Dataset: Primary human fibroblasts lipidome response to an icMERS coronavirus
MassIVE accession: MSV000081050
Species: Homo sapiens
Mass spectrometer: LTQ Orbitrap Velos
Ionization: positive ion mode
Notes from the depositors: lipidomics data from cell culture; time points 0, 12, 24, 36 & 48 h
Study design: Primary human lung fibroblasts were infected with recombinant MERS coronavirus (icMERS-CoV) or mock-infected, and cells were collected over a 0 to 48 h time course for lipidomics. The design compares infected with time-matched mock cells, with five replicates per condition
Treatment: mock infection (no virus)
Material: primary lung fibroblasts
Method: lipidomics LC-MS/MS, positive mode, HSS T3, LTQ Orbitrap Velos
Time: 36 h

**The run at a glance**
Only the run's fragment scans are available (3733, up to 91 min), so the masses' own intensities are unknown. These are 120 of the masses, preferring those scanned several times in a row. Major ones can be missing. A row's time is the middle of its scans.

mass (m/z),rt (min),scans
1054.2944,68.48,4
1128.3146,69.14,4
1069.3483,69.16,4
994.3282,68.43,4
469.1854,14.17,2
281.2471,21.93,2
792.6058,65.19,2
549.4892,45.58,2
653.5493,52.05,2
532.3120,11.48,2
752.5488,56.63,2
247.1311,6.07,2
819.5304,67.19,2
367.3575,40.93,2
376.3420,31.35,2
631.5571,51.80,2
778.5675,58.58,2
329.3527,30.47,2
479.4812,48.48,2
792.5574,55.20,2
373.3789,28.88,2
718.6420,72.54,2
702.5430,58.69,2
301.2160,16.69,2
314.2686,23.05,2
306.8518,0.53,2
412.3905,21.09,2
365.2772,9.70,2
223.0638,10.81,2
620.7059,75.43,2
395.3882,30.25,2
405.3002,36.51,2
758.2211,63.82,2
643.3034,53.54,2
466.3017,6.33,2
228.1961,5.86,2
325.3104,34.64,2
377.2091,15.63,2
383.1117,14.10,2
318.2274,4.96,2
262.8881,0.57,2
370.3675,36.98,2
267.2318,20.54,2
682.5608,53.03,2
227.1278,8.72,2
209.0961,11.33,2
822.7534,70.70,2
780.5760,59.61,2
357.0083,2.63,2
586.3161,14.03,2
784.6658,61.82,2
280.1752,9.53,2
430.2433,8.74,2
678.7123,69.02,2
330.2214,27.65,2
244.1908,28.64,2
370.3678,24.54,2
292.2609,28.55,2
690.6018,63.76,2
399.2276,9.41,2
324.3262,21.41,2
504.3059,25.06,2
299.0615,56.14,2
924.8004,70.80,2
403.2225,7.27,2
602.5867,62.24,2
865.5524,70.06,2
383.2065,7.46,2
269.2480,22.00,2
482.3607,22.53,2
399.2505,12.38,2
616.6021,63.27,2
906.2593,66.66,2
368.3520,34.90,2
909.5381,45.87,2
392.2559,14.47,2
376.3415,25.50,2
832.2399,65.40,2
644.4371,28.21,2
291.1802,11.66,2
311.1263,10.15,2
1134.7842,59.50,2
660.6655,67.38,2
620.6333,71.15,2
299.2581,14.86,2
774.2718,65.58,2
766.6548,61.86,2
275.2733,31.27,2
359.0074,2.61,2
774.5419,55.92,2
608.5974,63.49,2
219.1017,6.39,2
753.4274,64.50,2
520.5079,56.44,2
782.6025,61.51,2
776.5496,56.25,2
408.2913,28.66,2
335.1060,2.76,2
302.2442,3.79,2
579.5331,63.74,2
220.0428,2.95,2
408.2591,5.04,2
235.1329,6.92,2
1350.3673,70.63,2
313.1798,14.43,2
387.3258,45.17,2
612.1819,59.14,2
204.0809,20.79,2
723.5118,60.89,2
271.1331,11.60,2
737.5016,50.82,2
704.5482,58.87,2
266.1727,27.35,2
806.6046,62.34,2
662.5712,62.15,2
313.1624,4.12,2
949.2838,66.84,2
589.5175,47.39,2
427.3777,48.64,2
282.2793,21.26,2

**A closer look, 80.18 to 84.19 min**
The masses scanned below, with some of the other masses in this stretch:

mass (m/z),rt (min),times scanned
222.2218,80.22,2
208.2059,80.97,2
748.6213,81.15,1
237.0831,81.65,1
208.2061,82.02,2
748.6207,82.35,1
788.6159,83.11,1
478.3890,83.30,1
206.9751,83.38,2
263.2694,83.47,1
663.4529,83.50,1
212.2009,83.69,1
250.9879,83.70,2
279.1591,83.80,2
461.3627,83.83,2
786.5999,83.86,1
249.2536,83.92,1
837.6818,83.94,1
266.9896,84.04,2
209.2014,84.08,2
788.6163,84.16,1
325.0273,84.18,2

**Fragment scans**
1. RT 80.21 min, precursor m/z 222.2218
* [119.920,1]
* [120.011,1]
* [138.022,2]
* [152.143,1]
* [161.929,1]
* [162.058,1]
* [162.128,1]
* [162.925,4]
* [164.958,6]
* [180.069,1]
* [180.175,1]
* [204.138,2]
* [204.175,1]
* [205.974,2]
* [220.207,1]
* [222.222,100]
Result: Losses from the precursor: C3H6 to 180.175. Small ions: 152.143 C10H18N+.

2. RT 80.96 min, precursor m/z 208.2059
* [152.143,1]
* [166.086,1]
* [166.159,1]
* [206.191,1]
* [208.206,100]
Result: Ion formula C14H26N+; adduct and structure open.

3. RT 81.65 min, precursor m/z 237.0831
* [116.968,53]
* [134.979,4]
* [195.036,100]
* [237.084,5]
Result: Reads as inorganic or metal-containing ion.

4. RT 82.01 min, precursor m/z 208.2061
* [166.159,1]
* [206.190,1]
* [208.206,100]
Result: Ion formula C14H26N+; adduct and structure open.
Annotated peaks:
166.159 C11H20N+ (loss of C3H6)
208.206 C14H26N+ (precursor)

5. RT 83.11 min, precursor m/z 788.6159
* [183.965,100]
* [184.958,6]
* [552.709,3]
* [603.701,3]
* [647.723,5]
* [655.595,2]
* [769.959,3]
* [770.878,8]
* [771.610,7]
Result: Best ion formula, uncertain: C44H87NO8P+. A better scan would help confirm this.

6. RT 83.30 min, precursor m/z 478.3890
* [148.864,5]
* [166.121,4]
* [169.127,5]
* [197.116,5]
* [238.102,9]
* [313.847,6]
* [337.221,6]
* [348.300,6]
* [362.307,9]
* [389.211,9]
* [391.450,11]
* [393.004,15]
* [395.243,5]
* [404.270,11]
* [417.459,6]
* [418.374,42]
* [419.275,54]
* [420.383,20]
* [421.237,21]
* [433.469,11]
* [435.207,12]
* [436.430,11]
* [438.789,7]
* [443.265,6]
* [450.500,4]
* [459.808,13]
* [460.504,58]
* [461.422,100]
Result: Best ion formula, uncertain: C29H52NO4+. Some main peaks are unassigned, so the spectrum may be mixed.

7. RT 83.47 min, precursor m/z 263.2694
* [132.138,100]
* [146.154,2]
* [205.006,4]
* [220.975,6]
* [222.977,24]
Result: Best ion formula, uncertain: C14H35N2O2+.
Annotated peaks:
132.138 C7H18NO+ (loss of C7H17NO)

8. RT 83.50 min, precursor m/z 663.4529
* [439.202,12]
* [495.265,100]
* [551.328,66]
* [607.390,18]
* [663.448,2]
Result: [M+H]+ of C42H63O4P, probably Tris(2,4-di-tert-butylphenyl)phosphate, CC(C)(C)c1ccc(OP(=O)(Oc2ccc(C(C)(C)C)cc2C(C)(C)C)Oc2ccc(C(C)(C)C)cc2C(C)(C)C)c(C(C)(C)C)c1. Likely class: Organic phosphoric acids and derivatives.
Annotated peaks:
439.202 C26H32O4P+
495.265 C30H40O4P+ (loss of C12H24)
551.328 C34H48O4P+ (loss of C8H16)
607.390 C38H56O4P+ (loss of C4H8)
663.448 C42H64O4P+ (precursor)
Structure candidates for C42H63O4P [M+H]+, most likely first:
Tris(2,4-di-tert-butylphenyl)phosphate, CC(C)(C)c1ccc(OP(=O)(Oc2ccc(C(C)(C)C)cc2C(C)(C)C)Oc2ccc(C(C)(C)C)cc2C(C)(C)C)c(C(C)(C)C)c1: 0.80
tris(3,5-ditert-butylphenyl) phosphate, CC(C)(C)c1cc(OP(=O)(Oc2cc(C(C)(C)C)cc(C(C)(C)C)c2)Oc2cc(C(C)(C)C)cc(C(C)(C)C)c2)cc(C(C)(C)C)c1: 0.04
none of these: 0.16

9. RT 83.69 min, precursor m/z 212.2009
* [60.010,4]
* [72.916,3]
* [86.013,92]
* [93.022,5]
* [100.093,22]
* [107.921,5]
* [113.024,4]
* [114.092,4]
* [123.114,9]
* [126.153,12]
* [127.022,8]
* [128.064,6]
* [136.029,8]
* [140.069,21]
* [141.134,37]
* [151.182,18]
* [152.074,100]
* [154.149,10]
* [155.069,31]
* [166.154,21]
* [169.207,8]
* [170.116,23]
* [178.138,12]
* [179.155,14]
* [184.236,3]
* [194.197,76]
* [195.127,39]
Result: Best ion formula, uncertain: C13H26NO+. Some main peaks are unassigned, so the spectrum may be mixed.

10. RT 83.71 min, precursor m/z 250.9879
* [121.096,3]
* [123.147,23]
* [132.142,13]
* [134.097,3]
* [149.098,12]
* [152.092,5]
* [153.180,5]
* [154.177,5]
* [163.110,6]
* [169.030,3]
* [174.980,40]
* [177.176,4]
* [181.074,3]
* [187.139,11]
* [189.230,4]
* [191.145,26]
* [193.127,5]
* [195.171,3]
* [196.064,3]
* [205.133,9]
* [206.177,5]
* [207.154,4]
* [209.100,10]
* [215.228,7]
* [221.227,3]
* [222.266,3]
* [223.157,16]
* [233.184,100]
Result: Reads as inorganic or metal-containing ion. A better scan would help confirm this.

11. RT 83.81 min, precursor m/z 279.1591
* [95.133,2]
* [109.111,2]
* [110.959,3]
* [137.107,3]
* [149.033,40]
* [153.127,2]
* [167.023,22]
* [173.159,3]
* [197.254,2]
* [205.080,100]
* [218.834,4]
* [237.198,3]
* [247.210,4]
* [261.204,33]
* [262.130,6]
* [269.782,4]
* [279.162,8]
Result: Ion formula C16H23O4+; adduct and structure open. A better scan would help confirm this. Some main peaks are unassigned, so the spectrum may be mixed.

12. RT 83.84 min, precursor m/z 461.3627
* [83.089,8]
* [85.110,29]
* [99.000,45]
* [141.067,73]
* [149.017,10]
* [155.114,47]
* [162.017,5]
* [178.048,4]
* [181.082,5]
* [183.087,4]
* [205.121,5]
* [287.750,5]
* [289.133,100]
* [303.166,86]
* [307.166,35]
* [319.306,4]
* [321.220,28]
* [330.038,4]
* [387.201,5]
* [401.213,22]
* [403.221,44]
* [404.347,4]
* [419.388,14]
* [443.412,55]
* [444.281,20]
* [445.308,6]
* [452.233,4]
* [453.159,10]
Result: Ion formula C29H49O4+; adduct and structure open. A better scan would help confirm this. Some main peaks are unassigned, so the spectrum may be mixed.

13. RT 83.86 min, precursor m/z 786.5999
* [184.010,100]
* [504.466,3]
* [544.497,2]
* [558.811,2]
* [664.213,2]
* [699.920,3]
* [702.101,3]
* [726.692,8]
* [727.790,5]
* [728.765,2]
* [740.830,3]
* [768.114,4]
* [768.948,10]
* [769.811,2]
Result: Best ion formula, uncertain: C44H85NO8P+.

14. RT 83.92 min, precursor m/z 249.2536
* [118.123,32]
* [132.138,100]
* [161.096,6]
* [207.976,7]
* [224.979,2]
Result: Small ions: 132.138 C7H18NO+, 118.123 C6H16NO+.

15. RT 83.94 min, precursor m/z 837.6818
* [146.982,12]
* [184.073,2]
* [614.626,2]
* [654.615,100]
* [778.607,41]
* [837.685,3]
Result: Likely the lipid SM 42:1;O2 (C47H95N2O6P, [M+Na]+).
Annotated peaks:
146.982 C2H5NaO4P+
654.615 C42H81NNaO2+ (loss of C5H14NO4P)
778.607 C44H86NNaO6P+ (loss of C3H9N)
837.685 C47H95N2NaO6P+ (precursor)

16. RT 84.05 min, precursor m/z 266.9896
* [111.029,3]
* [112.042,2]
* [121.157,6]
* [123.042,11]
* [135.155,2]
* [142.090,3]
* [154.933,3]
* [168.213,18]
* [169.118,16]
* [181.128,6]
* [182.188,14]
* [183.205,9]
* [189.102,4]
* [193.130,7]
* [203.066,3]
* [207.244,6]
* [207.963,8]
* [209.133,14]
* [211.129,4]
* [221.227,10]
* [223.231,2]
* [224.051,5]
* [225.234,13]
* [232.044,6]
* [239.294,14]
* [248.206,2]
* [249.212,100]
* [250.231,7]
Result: Reads as inorganic or metal-containing ion. A better scan would help confirm this.

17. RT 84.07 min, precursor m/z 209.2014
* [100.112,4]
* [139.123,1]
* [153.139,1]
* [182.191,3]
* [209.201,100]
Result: C13H25N2+; most likely C13H24N2 as [M+H]+. No structure assigned.
Annotated peaks:
100.112 C6H14N+ (loss of C7H11N)
139.123 C8H15N2+ (loss of C5H10)
153.139 C9H17N2+ (loss of C4H8)
182.191 C12H24N+ (loss of HCN)
209.201 C13H25N2+ (precursor)

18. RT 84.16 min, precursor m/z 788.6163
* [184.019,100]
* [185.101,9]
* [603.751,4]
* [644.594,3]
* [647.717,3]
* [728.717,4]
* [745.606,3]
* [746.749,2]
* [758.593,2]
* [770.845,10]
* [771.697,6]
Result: Best ion formula, uncertain: C44H87NO8P+. Some main peaks are unassigned, so the spectrum may be mixed.

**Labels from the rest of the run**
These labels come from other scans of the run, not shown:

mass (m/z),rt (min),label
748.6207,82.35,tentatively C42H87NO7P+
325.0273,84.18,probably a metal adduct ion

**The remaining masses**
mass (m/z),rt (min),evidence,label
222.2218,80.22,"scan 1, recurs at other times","unknown (perhaps background, or a peak's tail)"
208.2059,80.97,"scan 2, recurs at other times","probably C14H26N+ (perhaps background, or a peak's tail)"
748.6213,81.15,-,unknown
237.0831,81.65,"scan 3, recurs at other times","probably an inorganic or metal-containing ion (perhaps background, or a peak's tail)"
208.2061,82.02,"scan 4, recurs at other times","C14H26N+ (perhaps background, or a peak's tail)"
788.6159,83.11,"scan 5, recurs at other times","tentatively C44H87NO8P+ (perhaps background, or a peak's tail)"
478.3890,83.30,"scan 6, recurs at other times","tentatively C29H52NO4+ (the spectrum may be mixed) (perhaps background, or a peak's tail)"
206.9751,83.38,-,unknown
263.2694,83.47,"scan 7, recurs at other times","tentatively C14H35N2O2+ (perhaps background, or a peak's tail)"
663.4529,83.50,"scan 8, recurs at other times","likely Tris(2,4-di-tert-butylphenyl)phosphate, C42H63O4P [M+H]+, usually a lab contaminant (perhaps background, or a peak's tail)"
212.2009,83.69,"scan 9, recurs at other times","tentatively C13H26NO+ (the spectrum may be mixed) (perhaps background, or a peak's tail)"
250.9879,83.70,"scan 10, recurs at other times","probably an inorganic or metal-containing ion (perhaps background, or a peak's tail)"
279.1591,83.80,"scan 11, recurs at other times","probably C16H23O4+ (the spectrum may be mixed) (perhaps background, or a peak's tail)"
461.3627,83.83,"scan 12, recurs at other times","probably C29H49O4+ (the spectrum may be mixed) (perhaps background, or a peak's tail)"
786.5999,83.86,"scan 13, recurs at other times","tentatively C44H85NO8P+ (perhaps background, or a peak's tail)"
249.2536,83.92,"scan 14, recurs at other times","unknown (perhaps background, or a peak's tail)"
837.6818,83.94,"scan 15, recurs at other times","likely SM 42:1;O2, C47H95N2O6P [M+Na]+ (perhaps background, or a peak's tail)"
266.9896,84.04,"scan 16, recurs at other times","probably an inorganic or metal-containing ion (perhaps background, or a peak's tail)"
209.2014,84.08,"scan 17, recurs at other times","probably C13H24N2 [M+H]+ (perhaps background, or a peak's tail)"
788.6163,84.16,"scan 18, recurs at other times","tentatively C44H87NO8P+ (the spectrum may be mixed) (perhaps background, or a peak's tail)"